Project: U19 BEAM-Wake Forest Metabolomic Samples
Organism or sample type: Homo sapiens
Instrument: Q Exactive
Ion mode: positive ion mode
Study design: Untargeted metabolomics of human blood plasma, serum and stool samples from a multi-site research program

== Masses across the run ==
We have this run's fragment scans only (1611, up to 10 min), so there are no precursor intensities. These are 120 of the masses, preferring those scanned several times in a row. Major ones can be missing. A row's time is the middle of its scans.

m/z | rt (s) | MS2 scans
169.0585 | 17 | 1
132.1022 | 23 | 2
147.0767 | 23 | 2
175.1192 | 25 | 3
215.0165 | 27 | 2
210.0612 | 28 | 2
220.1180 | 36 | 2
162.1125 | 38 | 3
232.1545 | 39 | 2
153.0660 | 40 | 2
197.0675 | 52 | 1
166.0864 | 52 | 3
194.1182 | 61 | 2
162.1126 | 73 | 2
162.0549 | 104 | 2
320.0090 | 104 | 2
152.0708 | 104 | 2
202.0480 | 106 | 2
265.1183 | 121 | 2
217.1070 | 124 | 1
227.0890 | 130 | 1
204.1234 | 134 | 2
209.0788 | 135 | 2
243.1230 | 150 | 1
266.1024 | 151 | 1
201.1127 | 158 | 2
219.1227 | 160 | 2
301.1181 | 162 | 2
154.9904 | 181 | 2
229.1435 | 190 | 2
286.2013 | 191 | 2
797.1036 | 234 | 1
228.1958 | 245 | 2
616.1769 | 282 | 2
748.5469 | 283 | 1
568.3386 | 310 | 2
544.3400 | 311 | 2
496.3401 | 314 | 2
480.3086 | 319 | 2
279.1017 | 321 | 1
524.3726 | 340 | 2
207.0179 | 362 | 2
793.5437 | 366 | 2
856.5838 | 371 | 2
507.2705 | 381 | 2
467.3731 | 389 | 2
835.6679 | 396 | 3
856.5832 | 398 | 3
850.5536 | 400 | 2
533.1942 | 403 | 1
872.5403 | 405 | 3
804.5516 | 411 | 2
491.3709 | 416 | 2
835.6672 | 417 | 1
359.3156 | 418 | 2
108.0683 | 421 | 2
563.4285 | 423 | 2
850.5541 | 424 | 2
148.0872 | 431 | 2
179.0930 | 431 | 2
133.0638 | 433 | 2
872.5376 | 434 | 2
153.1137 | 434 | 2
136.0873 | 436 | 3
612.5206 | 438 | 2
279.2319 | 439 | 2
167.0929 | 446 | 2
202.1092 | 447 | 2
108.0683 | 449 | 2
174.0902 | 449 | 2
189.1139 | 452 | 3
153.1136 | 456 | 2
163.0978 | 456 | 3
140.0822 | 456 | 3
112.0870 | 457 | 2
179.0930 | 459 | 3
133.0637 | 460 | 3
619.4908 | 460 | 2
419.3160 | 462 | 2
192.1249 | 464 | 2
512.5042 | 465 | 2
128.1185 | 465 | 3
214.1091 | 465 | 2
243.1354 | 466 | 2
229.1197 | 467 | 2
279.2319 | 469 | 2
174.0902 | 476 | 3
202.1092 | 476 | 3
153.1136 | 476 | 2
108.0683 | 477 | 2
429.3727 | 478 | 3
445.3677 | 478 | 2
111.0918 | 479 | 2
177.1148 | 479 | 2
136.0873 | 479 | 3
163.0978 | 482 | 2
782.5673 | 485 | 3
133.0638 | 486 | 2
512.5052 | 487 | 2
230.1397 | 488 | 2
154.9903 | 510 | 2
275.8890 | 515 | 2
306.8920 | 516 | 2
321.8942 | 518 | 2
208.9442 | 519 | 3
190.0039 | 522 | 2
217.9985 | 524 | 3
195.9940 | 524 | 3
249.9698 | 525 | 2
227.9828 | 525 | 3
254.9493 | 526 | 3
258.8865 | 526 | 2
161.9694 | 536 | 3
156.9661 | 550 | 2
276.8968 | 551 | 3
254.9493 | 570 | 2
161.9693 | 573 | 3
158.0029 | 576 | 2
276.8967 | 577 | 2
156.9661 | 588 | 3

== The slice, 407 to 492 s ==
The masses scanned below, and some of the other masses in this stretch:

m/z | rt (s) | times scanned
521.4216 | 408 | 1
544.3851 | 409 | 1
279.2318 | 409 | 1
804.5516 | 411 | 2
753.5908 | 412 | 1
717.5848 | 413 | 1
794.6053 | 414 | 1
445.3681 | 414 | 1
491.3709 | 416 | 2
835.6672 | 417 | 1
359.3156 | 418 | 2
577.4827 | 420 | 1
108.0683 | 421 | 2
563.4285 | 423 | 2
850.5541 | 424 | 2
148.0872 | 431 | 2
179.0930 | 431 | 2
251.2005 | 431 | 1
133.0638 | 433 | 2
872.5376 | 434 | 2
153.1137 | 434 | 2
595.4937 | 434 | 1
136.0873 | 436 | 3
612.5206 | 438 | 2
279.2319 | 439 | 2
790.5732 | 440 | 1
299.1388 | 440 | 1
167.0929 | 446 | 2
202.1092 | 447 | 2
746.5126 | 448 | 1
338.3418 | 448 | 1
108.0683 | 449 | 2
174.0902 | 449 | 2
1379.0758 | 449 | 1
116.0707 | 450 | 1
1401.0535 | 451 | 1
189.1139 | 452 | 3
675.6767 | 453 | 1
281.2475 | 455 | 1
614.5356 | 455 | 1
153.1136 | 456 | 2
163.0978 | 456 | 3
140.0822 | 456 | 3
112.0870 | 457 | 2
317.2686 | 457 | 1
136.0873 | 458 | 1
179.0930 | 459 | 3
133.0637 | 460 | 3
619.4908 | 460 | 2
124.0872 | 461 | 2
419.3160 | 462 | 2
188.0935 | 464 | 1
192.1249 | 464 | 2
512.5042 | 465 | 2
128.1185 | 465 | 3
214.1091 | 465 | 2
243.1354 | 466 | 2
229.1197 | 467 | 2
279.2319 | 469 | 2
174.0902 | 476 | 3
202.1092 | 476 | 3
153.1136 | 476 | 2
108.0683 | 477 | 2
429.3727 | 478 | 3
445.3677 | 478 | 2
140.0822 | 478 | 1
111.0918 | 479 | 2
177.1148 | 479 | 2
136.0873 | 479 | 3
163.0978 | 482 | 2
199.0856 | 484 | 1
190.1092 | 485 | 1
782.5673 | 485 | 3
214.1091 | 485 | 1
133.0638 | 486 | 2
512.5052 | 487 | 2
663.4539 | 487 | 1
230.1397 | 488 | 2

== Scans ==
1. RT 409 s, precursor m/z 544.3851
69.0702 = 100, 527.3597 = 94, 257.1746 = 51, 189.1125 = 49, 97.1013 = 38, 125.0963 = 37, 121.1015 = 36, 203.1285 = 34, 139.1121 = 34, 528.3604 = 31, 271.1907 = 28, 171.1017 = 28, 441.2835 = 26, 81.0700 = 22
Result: C29H54NO8+; most likely C29H50O8 as [M+NH4]+. No structure assigned.
Assigned peaks: 527.3597 C29H51O8+ (NH3 lost); 271.1907 C15H27O4+; 257.1746 C14H25O4+; 203.1285 C10H19O4+; 189.1125 C9H17O4+; 171.1017 C9H15O3+; 139.1121 C9H15O+; 125.0963 C8H13O+; 121.1015 C9H13+; 97.1013 C7H13+; 81.0700 C6H9+; 69.0702 C5H9+

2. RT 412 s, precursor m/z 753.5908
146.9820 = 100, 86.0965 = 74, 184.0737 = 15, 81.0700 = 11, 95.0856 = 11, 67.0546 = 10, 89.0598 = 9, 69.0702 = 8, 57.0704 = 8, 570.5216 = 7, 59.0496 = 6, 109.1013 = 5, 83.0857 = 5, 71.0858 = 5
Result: A weak lead: SM 36:1;O2, C41H83N2O6P, [M+Na]+.
Assigned peaks: 570.5216 C36H69NNaO2+; 146.9820 C2H5NaO4P+; 109.1013 C8H13+; 95.0856 C7H11+; 86.0965 C5H12N+; 83.0857 C6H11+; 81.0700 C6H9+; 71.0858 C5H11+; 69.0702 C5H9+; 67.0546 C5H7+; 59.0496 C3H7O+; 57.0704 C4H9+

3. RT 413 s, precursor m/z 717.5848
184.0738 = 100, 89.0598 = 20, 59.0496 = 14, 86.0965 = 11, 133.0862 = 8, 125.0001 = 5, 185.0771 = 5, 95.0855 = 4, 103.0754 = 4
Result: Small ions: 133.0862 C6H13O3+, 89.0598 C4H9O2+, 86.0965 C5H12N+, 59.0496 C3H7O+. No formula scored well. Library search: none.

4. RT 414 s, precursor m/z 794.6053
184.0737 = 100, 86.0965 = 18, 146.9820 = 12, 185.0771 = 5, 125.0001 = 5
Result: C46H85NO7P+; most likely C46H84NO7P as [M+H]+. No structure assigned.
Assigned peaks: 184.0737 C5H15NO4P+; 125.0001 C2H6O4P+; 86.0965 C5H12N+

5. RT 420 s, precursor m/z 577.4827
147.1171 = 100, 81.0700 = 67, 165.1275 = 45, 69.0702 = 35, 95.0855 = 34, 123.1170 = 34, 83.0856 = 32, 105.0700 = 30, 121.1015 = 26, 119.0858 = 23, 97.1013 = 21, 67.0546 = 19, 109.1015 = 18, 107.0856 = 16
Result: Precursor ion composition C36H65O5+; no structure assigned.
Assigned peaks: 165.1275 C11H17O+; 147.1171 C11H15+; 123.1170 C9H15+; 121.1015 C9H13+; 119.0858 C9H11+; 109.1015 C8H13+; 107.0856 C8H11+; 105.0700 C8H9+; 97.1013 C7H13+; 95.0855 C7H11+; 83.0856 C6H11+; 81.0700 C6H9+; 69.0702 C5H9+; 67.0546 C5H7+

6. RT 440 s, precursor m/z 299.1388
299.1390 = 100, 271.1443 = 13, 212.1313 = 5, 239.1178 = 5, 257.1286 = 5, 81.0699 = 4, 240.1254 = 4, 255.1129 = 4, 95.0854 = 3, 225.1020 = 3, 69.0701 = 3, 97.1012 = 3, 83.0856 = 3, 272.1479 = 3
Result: Tentative composition C17H19N2O3+.
Assigned peaks: 299.1390 C17H19N2O3+ (precursor); 271.1443 C16H19N2O2+ (CO lost); 257.1286 C15H17N2O2+ (C2H2O lost); 255.1129 C15H15N2O2+ (C2H4O lost); 240.1254 C15H16N2O+•; 239.1178 C15H15N2O+ (C2H4O2 lost); 225.1020 C14H13N2O+ (C3H6O2 lost); 212.1313 C14H16N2+•; 97.1012 C7H13+; 95.0854 C7H11+; 83.0856 C6H11+; 81.0699 C6H9+; 69.0701 C5H9+

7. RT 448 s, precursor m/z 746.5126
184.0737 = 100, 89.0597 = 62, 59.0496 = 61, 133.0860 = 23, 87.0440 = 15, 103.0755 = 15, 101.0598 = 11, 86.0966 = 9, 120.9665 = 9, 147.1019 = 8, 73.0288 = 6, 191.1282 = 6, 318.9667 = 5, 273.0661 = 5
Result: Formula only (level 4): ion C43H73NO7P+; adduct uncertain.
Assigned peaks: 191.1282 C9H19O4+; 184.0737 C5H15NO4P+; 147.1019 C7H15O3+; 103.0755 C5H11O2+; 101.0598 C5H9O2+; 87.0440 C4H7O2+; 86.0966 C5H12N+; 73.0288 C3H5O2+; 59.0496 C3H7O+

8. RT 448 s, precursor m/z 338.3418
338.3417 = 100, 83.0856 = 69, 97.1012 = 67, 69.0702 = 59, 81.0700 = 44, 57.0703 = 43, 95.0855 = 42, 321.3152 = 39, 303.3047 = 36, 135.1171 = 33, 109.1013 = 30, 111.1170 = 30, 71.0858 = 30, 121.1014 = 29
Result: [M+H]+ of FA 22:1 amide, C22H43NO; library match, given at the level the spectrum supports.
Assigned peaks: 338.3417 C22H44NO+ (precursor); 321.3152 C22H41O+ (NH3 lost); 303.3047 C22H39+ (H2O + NH3 lost); 135.1171 C10H15+; 121.1014 C9H13+; 111.1170 C8H15+; 109.1013 C8H13+; 97.1012 C7H13+; 95.0855 C7H11+; 83.0856 C6H11+; 81.0700 C6H9+; 71.0858 C5H11+; 69.0702 C5H9+; 57.0703 C4H9+

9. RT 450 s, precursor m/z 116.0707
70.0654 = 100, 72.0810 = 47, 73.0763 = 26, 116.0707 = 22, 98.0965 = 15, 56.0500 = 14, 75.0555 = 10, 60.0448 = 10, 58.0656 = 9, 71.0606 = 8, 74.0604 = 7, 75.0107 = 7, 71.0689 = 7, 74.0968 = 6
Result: Likely Proline, O=C(O)C1CCCN1 (C5H9NO2, [M+H]+).
Assigned peaks: 116.0707 C5H10NO2+ (precursor); 74.0604 C3H8NO+ (C2H2O lost); 72.0810 C4H10N+ (CO2 lost); 70.0654 C4H8N+ pyrrolinium (proline/pyrrolidine immonium); 60.0448 C2H6NO+ (C3H4O lost); 58.0656 C3H8N+ (C2H2O2 lost); 56.0500 C3H6N+ (C2H4O2 lost)
Possible structures for C5H9NO2 [M+H]+ (probability): Proline, O=C(O)C1CCCN1 0.70; 2-(prop-1-enylamino)acetic acid, CC=CNCC(=O)O 0.05; other 0.25

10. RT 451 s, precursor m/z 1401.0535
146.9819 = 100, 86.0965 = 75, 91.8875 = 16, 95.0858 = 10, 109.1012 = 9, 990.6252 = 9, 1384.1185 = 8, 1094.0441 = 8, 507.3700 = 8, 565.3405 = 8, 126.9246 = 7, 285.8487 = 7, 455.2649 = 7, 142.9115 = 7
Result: Small ions: 109.1012 C8H13+, 95.0858 C7H11+, 86.0965 C5H12N+. No formula scored well. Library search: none.

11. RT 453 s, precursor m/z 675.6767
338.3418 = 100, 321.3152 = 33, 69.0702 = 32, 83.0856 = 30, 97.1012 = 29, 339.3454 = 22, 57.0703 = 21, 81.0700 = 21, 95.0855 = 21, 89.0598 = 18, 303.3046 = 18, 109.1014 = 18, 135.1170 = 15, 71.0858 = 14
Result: Appears at about the same time as scan 8, and the two masses fit one molecule, C22H43NO, as [M+H]+ there and [2M+H]+ here. So this ion is probably C44H87N2O2+.
Assigned peaks: 338.3418 C22H44NO+; 321.3152 C22H41O+; 303.3046 C22H39+; 135.1170 C10H15+; 109.1014 C8H13+; 97.1012 C7H13+; 95.0855 C7H11+; 83.0856 C6H11+; 81.0700 C6H9+; 71.0858 C5H11+; 69.0702 C5H9+; 57.0703 C4H9+

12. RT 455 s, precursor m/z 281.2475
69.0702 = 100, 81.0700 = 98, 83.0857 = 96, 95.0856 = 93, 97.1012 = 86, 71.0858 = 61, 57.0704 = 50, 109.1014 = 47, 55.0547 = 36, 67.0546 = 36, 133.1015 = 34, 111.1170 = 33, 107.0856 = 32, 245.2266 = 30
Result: Ion formula C18H33O2+; adduct and structure open.
Assigned peaks: 245.2266 C18H29+ (2 H2O lost); 133.1015 C10H13+; 111.1170 C8H15+; 109.1014 C8H13+; 107.0856 C8H11+; 97.1012 C7H13+; 95.0856 C7H11+; 83.0857 C6H11+; 81.0700 C6H9+; 71.0858 C5H11+; 69.0702 C5H9+; 67.0546 C5H7+; 57.0704 C4H9+; 55.0547 C4H7+

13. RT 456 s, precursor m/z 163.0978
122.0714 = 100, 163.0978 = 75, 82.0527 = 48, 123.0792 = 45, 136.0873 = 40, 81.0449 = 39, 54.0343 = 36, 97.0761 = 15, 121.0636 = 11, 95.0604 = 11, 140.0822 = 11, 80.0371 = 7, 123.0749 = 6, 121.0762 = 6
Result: Ion formula C8H11N4+; adduct and structure open.
Assigned peaks: 163.0978 C8H11N4+ (precursor); 136.0873 C7H10N3+ (HCN lost); 123.0792 C6H9N3+•; 122.0714 C6H8N3+ (C2H3N lost); 121.0762 C7H9N2+ (CH2N2 lost); 121.0636 C6H7N3+•; 97.0761 C5H9N2+ (C3H2N2 lost); 95.0604 C5H7N2+ (C3H4N2 lost); 81.0449 C4H5N2+ (C4H6N2 lost); 54.0343 C3H4N+

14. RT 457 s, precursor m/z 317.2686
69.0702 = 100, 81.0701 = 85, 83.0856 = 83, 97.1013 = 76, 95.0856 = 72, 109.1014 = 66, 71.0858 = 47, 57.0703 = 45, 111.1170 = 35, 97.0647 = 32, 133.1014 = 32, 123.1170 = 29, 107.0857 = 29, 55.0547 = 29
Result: Likely 9,10-Dihydroxystearic acid, CCCCCCCCC(O)C(O)CCCCCCCC(=O)O or a close isomer (C18H36O4, [M+H]+).
Assigned peaks: 133.1014 C10H13+; 123.1170 C9H15+; 111.1170 C8H15+; 109.1014 C8H13+; 107.0857 C8H11+; 97.1013 C7H13+; 97.0647 C6H9O+; 95.0856 C7H11+; 83.0856 C6H11+; 81.0701 C6H9+; 71.0858 C5H11+; 69.0702 C5H9+; 57.0703 C4H9+; 55.0547 C4H7+

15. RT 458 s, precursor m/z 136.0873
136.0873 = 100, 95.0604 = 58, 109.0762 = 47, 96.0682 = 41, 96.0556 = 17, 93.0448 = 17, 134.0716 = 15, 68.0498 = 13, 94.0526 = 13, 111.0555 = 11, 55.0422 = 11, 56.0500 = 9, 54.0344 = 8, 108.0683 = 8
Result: Ion formula C7H10N3+; adduct and structure open.
Assigned peaks: 136.0873 C7H10N3+ (precursor); 109.0762 C6H9N2+ (HCN lost); 108.0683 C6H8N2+•; 96.0556 C4H6N3+ (C3H4 lost); 95.0604 C5H7N2+ (C2H3N lost); 94.0526 C5H6N2+•; 93.0448 C5H5N2+ (C2H5N lost); 68.0498 C4H6N+ (C3H4N2 lost); 56.0500 C3H6N+ (C4H4N2 lost); 54.0344 C3H4N+ (C4H6N2 lost)

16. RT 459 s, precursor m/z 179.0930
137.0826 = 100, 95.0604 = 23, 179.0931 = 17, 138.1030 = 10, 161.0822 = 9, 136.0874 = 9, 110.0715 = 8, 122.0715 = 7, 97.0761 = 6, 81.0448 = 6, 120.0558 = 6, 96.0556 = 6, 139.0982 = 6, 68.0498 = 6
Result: Ion formula C8H11N4O+; adduct and structure open.
Assigned peaks: 179.0931 C8H11N4O+ (precursor); 161.0822 C8H9N4+ (H2O lost); 137.0826 C6H9N4+ (C2H2O lost); 136.0874 C7H10N3+ (HNCO lost); 122.0715 C6H8N3+ (C2H3NO lost); 120.0558 C6H6N3+ (C2H5NO lost); 110.0715 C5H8N3+ (C3H3NO lost); 97.0761 C5H9N2+ (C3H2N2O lost); 96.0556 C4H6N3+ (C4H5NO lost); 95.0604 C5H7N2+ (C3H4N2O lost); 81.0448 C4H5N2+ (C4H6N2O lost); 68.0498 C4H6N+

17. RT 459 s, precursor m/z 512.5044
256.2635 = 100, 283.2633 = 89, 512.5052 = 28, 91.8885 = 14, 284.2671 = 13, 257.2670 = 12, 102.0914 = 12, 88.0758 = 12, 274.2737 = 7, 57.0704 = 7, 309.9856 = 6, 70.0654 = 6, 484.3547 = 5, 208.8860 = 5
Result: Ion formula C32H66NO3+; adduct and structure open.
Assigned peaks: 512.5052 C32H66NO3+ (precursor); 283.2633 C18H35O2+; 274.2737 C16H36NO2+; 256.2635 C16H34NO+; 102.0914 C5H12NO+; 88.0758 C4H10NO+; 70.0654 C4H8N+; 57.0704 C4H9+
Possible structures for C32H65NO3 [M+H]+ (probability): 2-[dodecyl(2-hydroxyethyl)amino]ethyl hexadecanoate, CCCCCCCCCCCCCCCC(=O)OCCN(CCO)CCCCCCCCCCCC 0.11; other 0.89

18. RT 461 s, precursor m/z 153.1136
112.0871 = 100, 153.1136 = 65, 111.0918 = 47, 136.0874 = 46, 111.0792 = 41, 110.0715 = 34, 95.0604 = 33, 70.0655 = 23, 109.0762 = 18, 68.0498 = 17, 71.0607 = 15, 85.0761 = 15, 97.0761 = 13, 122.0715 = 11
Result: Ion formula C7H13N4+; adduct and structure open.
Assigned peaks: 153.1136 C7H13N4+ (precursor); 136.0874 C7H10N3+ (NH3 lost); 122.0715 C6H8N3+ (CH5N lost); 112.0871 C5H10N3+ (C2H3N lost); 111.0918 C6H11N2+ (CH2N2 lost); 110.0715 C5H8N3+ (C2H5N lost); 109.0762 C6H9N2+ (CH4N2 lost); 97.0761 C5H9N2+ (C2H4N2 lost); 95.0604 C5H7N2+ (C2H6N2 lost); 85.0761 C4H9N2+ (C3H4N2 lost); 71.0607 C3H7N2+ (C4H6N2 lost); 70.0655 C4H8N+ (C3H5N3 lost); 68.0498 C4H6N+ (C3H7N3 lost)

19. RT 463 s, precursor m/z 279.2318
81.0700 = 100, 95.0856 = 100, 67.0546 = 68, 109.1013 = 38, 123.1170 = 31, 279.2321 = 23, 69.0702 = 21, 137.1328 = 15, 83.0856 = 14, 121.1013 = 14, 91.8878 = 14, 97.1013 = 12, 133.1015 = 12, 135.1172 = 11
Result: Ion formula C18H31O2+; adduct and structure open.
Assigned peaks: 279.2321 C18H31O2+ (precursor); 137.1328 C10H17+; 135.1172 C10H15+; 133.1015 C10H13+; 123.1170 C9H15+; 121.1013 C9H13+; 109.1013 C8H13+; 97.1013 C7H13+; 95.0856 C7H11+; 83.0856 C6H11+; 81.0700 C6H9+; 69.0702 C5H9+; 67.0546 C5H7+

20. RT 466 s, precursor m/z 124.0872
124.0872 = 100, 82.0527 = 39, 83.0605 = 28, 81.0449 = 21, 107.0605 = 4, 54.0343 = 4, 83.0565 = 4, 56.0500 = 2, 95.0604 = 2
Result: Ion formula C6H10N3+; adduct and structure open.
Assigned peaks: 124.0872 C6H10N3+ (precursor); 107.0605 C6H7N2+ (NH3 lost); 95.0604 C5H7N2+ (CH3N lost); 83.0605 C4H7N2+ (C2H3N lost); 81.0449 C4H5N2+ (C2H5N lost); 56.0500 C3H6N+ (C3H4N2 lost); 54.0343 C3H4N+ (C3H6N2 lost)

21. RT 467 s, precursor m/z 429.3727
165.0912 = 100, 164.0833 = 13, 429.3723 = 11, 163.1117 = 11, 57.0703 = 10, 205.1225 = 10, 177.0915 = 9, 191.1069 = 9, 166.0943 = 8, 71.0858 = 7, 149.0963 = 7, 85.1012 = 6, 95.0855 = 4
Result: Ion formula C29H49O2+; adduct and structure open.
Assigned peaks: 429.3723 C29H49O2+ (precursor); 205.1225 C13H17O2+; 191.1069 C12H15O2+; 177.0915 C11H13O2+; 165.0912 C10H13O2+; 164.0833 C10H12O2+•; 163.1117 C11H15O+; 149.0963 C10H13O+; 95.0855 C7H11+; 85.1012 C6H13+; 71.0858 C5H11+; 57.0703 C4H9+
Possible structures for C29H48O2 [M+H]+ (probability): Cc1c(C)c2c(c(C)c1O)CCC(C)(C=CCC(C)CCCC(C)CCCC(C)C)O2 0.26; other 0.74

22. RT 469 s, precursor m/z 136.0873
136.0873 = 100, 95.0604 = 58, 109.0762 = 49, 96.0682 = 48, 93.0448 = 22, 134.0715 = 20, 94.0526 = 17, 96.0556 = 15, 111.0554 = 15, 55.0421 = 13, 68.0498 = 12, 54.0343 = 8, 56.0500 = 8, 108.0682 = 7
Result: Ion formula C7H10N3+; adduct and structure open.
Assigned peaks: 136.0873 C7H10N3+ (precursor); 109.0762 C6H9N2+ (HCN lost); 108.0682 C6H8N2+•; 96.0556 C4H6N3+ (C3H4 lost); 95.0604 C5H7N2+ (C2H3N lost); 94.0526 C5H6N2+•; 93.0448 C5H5N2+ (C2H5N lost); 68.0498 C4H6N+ (C3H4N2 lost); 56.0500 C3H6N+ (C4H4N2 lost); 54.0343 C3H4N+ (C4H6N2 lost)

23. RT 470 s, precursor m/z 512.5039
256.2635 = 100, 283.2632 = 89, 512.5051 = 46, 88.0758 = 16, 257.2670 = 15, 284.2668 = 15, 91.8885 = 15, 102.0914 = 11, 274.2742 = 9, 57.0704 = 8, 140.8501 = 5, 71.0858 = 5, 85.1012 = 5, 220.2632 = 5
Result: Ion formula C32H66NO3+; adduct and structure open.
Assigned peaks: 512.5051 C32H66NO3+ (precursor); 283.2632 C18H35O2+; 274.2742 C16H36NO2+; 256.2635 C16H34NO+; 102.0914 C5H12NO+; 88.0758 C4H10NO+; 85.1012 C6H13+; 71.0858 C5H11+; 57.0704 C4H9+

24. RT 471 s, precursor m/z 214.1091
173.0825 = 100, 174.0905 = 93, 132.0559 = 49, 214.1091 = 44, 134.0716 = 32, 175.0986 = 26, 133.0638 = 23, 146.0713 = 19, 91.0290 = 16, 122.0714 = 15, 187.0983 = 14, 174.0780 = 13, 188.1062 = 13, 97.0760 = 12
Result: Ion formula C11H12N5+; adduct and structure open.
Assigned peaks: 214.1091 C11H12N5+ (precursor); 188.1062 C10H12N4+•; 187.0983 C10H11N4+ (HCN lost); 175.0986 C9H11N4+ (C2HN lost); 174.0905 C9H10N4+•; 174.0780 C8H8N5+ (C3H4 lost); 173.0825 C9H9N4+ (C2H3N lost); 146.0713 C8H8N3+ (C3H4N2 lost); 134.0716 C7H8N3+ (C4H4N2 lost); 133.0638 C7H7N3+•; 132.0559 C7H6N3+ (C4H6N2 lost); 122.0714 C6H8N3+ (C5H4N2 lost); 97.0760 C5H9N2+; 91.0290 C5H3N2+

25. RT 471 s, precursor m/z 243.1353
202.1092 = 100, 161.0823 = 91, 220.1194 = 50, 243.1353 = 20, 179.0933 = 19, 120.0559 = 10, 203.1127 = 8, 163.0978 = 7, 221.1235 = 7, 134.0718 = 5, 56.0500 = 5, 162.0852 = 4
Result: Ion formula C12H15N6+; adduct and structure open. This ion alone may not settle the call.
Assigned peaks: 243.1353 C12H15N6+ (precursor); 202.1092 C10H12N5+ (C2H3N lost); 163.0978 C8H11N4+ (C4H4N2 lost); 161.0823 C8H9N4+ (C4H6N2 lost); 134.0718 C7H8N3+; 120.0559 C6H6N3+; 56.0500 C3H6N+

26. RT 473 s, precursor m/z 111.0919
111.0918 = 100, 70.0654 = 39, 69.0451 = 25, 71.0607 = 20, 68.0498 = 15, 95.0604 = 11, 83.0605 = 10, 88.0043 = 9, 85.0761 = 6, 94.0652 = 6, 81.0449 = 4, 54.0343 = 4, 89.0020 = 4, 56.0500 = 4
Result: Ion formula C6H11N2+; adduct and structure open.
Assigned peaks: 111.0918 C6H11N2+ (precursor); 95.0604 C5H7N2+ (CH4 lost); 94.0652 C6H8N+ (NH3 lost); 85.0761 C4H9N2+ (C2H2 lost); 83.0605 C4H7N2+ (C2H4 lost); 81.0449 C4H5N2+ (C2H6 lost); 71.0607 C3H7N2+ (C3H4 lost); 70.0654 C4H8N+ (C2H3N lost); 69.0451 C3H5N2+ (C3H6 lost); 68.0498 C4H6N+ (C2H5N lost); 56.0500 C3H6N+ (C3H5N lost); 54.0343 C3H4N+ (C3H7N lost)

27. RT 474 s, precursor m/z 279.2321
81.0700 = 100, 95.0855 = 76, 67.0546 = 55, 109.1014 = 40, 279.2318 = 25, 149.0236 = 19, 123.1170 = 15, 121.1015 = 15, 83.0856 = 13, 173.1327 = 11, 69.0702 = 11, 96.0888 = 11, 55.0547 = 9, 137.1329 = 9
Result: Ion formula C18H31O2+; adduct and structure open. Likely class: Fatty Acyls.
Assigned peaks: 279.2318 C18H31O2+ (precursor); 137.1329 C10H17+; 123.1170 C9H15+; 121.1015 C9H13+; 109.1014 C8H13+; 95.0855 C7H11+; 83.0856 C6H11+; 81.0700 C6H9+; 69.0702 C5H9+; 67.0546 C5H7+; 55.0547 C4H7+

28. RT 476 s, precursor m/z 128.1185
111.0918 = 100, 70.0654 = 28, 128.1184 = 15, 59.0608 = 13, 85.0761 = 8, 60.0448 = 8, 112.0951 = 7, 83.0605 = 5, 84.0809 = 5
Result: Ion formula C6H14N3+; adduct and structure open.
Assigned peaks: 128.1184 C6H14N3+ (precursor); 111.0918 C6H11N2+ (NH3 lost); 85.0761 C4H9N2+ (C2H5N lost); 84.0809 C5H10N+ (CH4N2 lost); 83.0605 C4H7N2+ (C2H7N lost); 70.0654 C4H8N+ (C2H6N2 lost); 59.0608 C2H7N2+ (C4H7N lost)
Possible structures for C6H13N3 [M+H]+ (probability): 2-(2-methyl-4,5-dihydroimidazol-1-yl)ethanamine, CC1=NCCN1CCN 0.10; other 0.90

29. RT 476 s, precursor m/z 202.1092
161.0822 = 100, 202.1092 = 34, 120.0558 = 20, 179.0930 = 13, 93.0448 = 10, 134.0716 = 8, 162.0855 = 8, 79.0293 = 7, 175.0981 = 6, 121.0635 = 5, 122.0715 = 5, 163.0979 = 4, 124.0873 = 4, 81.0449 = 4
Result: Ion formula C10H12N5+; adduct and structure open.
Assigned peaks: 202.1092 C10H12N5+ (precursor); 175.0981 C9H11N4+ (HCN lost); 163.0979 C8H11N4+ (C2HN lost); 161.0822 C8H9N4+ (C2H3N lost); 134.0716 C7H8N3+ (C3H4N2 lost); 124.0873 C6H10N3+ (C4H2N2 lost); 122.0715 C6H8N3+ (C4H4N2 lost); 120.0558 C6H6N3+ (C4H6N2 lost); 93.0448 C5H5N2+; 81.0449 C4H5N2+; 79.0293 C4H3N2+

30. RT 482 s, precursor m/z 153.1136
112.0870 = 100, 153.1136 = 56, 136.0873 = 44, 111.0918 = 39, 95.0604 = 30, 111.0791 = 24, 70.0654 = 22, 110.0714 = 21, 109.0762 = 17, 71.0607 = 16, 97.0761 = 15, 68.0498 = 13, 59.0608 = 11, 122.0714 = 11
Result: Ion formula C7H13N4+; adduct and structure open.
Assigned peaks: 153.1136 C7H13N4+ (precursor); 136.0873 C7H10N3+ (NH3 lost); 122.0714 C6H8N3+ (CH5N lost); 112.0870 C5H10N3+ (C2H3N lost); 111.0918 C6H11N2+ (CH2N2 lost); 110.0714 C5H8N3+ (C2H5N lost); 109.0762 C6H9N2+ (CH4N2 lost); 97.0761 C5H9N2+ (C2H4N2 lost); 95.0604 C5H7N2+ (C2H6N2 lost); 71.0607 C3H7N2+ (C4H6N2 lost); 70.0654 C4H8N+ (C3H5N3 lost); 68.0498 C4H6N+ (C3H7N3 lost); 59.0608 C2H7N2+ (C5H6N2 lost)

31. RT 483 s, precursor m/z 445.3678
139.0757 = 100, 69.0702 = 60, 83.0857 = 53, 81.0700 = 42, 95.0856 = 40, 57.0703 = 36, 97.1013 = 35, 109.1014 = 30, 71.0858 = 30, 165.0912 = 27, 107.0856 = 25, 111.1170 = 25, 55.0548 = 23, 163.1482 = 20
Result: Ion formula C29H49O3+; adduct and structure open.
Assigned peaks: 165.0912 C10H13O2+; 163.1482 C12H19+; 139.0757 C8H11O2+; 111.1170 C8H15+; 109.1014 C8H13+; 107.0856 C8H11+; 97.1013 C7H13+; 95.0856 C7H11+; 83.0857 C6H11+; 81.0700 C6H9+; 71.0858 C5H11+; 69.0702 C5H9+; 57.0703 C4H9+; 55.0548 C4H7+

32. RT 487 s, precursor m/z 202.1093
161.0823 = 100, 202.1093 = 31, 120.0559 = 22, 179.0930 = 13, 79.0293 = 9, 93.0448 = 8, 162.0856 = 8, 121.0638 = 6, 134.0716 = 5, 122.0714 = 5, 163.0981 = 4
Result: Ion formula C10H12N5+; adduct and structure open.
Assigned peaks: 202.1093 C10H12N5+ (precursor); 163.0981 C8H11N4+ (C2HN lost); 161.0823 C8H9N4+ (C2H3N lost); 134.0716 C7H8N3+ (C3H4N2 lost); 122.0714 C6H8N3+ (C4H4N2 lost); 120.0559 C6H6N3+ (C4H6N2 lost); 93.0448 C5H5N2+; 79.0293 C4H3N2+

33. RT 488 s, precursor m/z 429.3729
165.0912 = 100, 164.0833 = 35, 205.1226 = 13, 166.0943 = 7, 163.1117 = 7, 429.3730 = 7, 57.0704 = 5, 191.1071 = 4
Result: Ion formula C29H49O2+; adduct and structure open.
Assigned peaks: 429.3730 C29H49O2+ (precursor); 205.1226 C13H17O2+; 191.1071 C12H15O2+; 165.0912 C10H13O2+; 164.0833 C10H12O2+•; 163.1117 C11H15O+; 57.0704 C4H9+
Possible structures for C29H48O2 [M+H]+ (probability): Cc1c(C)c2c(c(C)c1O)CCC(C)(C=CCC(C)CCCC(C)CCCC(C)C)O2 0.26; other 0.74

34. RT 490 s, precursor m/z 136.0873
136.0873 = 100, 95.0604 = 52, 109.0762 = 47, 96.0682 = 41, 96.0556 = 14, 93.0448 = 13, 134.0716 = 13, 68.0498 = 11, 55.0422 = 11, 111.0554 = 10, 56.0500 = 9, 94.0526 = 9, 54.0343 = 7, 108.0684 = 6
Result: Ion formula C7H10N3+; adduct and structure open.
Assigned peaks: 136.0873 C7H10N3+ (precursor); 109.0762 C6H9N2+ (HCN lost); 108.0684 C6H8N2+•; 96.0556 C4H6N3+ (C3H4 lost); 95.0604 C5H7N2+ (C2H3N lost); 94.0526 C5H6N2+•; 93.0448 C5H5N2+ (C2H5N lost); 68.0498 C4H6N+ (C3H4N2 lost); 56.0500 C3H6N+ (C4H4N2 lost); 54.0343 C3H4N+ (C4H6N2 lost)

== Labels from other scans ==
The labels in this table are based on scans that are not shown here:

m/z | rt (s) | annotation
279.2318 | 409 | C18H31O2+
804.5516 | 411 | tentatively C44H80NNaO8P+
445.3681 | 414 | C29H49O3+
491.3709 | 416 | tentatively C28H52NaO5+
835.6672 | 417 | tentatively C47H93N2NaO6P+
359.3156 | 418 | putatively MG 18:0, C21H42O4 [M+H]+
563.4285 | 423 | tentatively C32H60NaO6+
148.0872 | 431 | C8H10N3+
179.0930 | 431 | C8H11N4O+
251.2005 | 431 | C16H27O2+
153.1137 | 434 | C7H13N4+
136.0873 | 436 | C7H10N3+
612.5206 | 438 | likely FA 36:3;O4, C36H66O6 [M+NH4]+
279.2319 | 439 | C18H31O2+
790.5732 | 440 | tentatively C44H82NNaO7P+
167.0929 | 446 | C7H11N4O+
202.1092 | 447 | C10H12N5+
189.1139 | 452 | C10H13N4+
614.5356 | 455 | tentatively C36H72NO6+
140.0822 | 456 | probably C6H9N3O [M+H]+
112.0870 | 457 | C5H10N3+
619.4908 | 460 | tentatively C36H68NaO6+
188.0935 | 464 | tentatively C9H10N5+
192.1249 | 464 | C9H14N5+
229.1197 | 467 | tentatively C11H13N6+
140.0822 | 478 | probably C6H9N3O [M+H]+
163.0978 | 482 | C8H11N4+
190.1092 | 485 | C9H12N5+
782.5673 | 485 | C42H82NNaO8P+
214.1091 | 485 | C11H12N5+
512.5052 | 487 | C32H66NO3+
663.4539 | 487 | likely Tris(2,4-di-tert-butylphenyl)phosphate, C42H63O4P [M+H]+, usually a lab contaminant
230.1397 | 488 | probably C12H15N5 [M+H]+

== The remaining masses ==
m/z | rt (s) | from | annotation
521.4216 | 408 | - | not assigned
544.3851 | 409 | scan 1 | probably C29H50O8 [M+NH4]+
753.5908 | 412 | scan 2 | tentatively SM 36:1;O2, C41H83N2O6P [M+Na]+
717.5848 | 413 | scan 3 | not assigned
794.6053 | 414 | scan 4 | probably C46H84NO7P [M+H]+
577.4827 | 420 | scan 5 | C36H65O5+
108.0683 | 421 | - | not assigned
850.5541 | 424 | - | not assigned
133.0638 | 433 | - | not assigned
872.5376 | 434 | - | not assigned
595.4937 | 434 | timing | probably [M+H]+ of the molecule that gives 612.5206 (likely FA 36:3;O4)
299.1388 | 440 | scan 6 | tentatively C17H19N2O3+
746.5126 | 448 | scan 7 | C43H73NO7P+
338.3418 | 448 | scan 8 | putatively FA 22:1 amide, C22H43NO [M+H]+, usually a lab contaminant
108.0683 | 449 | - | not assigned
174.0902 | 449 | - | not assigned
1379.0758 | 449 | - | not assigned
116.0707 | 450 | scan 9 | likely Proline, C5H9NO2 [M+H]+
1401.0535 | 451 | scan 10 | not assigned
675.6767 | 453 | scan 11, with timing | probably [2M+H]+ of the molecule that gives 338.3418 (putatively FA 22:1 amide), usually a lab contaminant
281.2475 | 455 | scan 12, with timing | probably [M+H-2H2O]+ of the molecule that gives 317.2686 (likely 9,10-Dihydroxystearic acid or an isomer)
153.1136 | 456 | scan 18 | C7H13N4+
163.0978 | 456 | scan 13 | C8H11N4+
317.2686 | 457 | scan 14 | likely 9,10-Dihydroxystearic acid or an isomer, C18H36O4 [M+H]+
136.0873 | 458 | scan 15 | C7H10N3+
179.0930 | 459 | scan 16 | C8H11N4O+
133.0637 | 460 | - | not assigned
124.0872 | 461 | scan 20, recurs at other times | C6H10N3+ (perhaps background, or a peak's tail)
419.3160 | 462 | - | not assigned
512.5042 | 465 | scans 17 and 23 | C32H66NO3+
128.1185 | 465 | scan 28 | C6H14N3+
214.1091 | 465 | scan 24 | C11H12N5+
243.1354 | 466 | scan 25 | probably C12H15N6+
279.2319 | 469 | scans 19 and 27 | C18H31O2+
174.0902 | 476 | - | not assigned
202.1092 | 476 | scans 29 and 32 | C10H12N5+
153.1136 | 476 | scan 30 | C7H13N4+
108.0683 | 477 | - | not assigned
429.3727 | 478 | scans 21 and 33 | C29H49O2+
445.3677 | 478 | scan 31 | C29H49O3+
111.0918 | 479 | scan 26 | C6H11N2+
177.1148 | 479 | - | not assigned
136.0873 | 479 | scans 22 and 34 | C7H10N3+
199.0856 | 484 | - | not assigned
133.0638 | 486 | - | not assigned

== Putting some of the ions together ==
- At 438 s, 2 masses probably come from one molecule, likely FA 36:3;O4 (C36H66O6): 612.5206 [M+NH4]+ and 595.4937 [M+H]+.
- At 448 s, 2 masses probably come from one molecule, putatively FA 22:1 amide (C22H43NO), usually a lab contaminant: 338.3418 [M+H]+ and 675.6767 [2M+H]+.
- At 457 s, 2 masses probably come from one molecule, likely 9,10-Dihydroxystearic acid or an isomer (C18H36O4): 317.2686 [M+H]+ and 281.2475 [M+H-2H2O]+.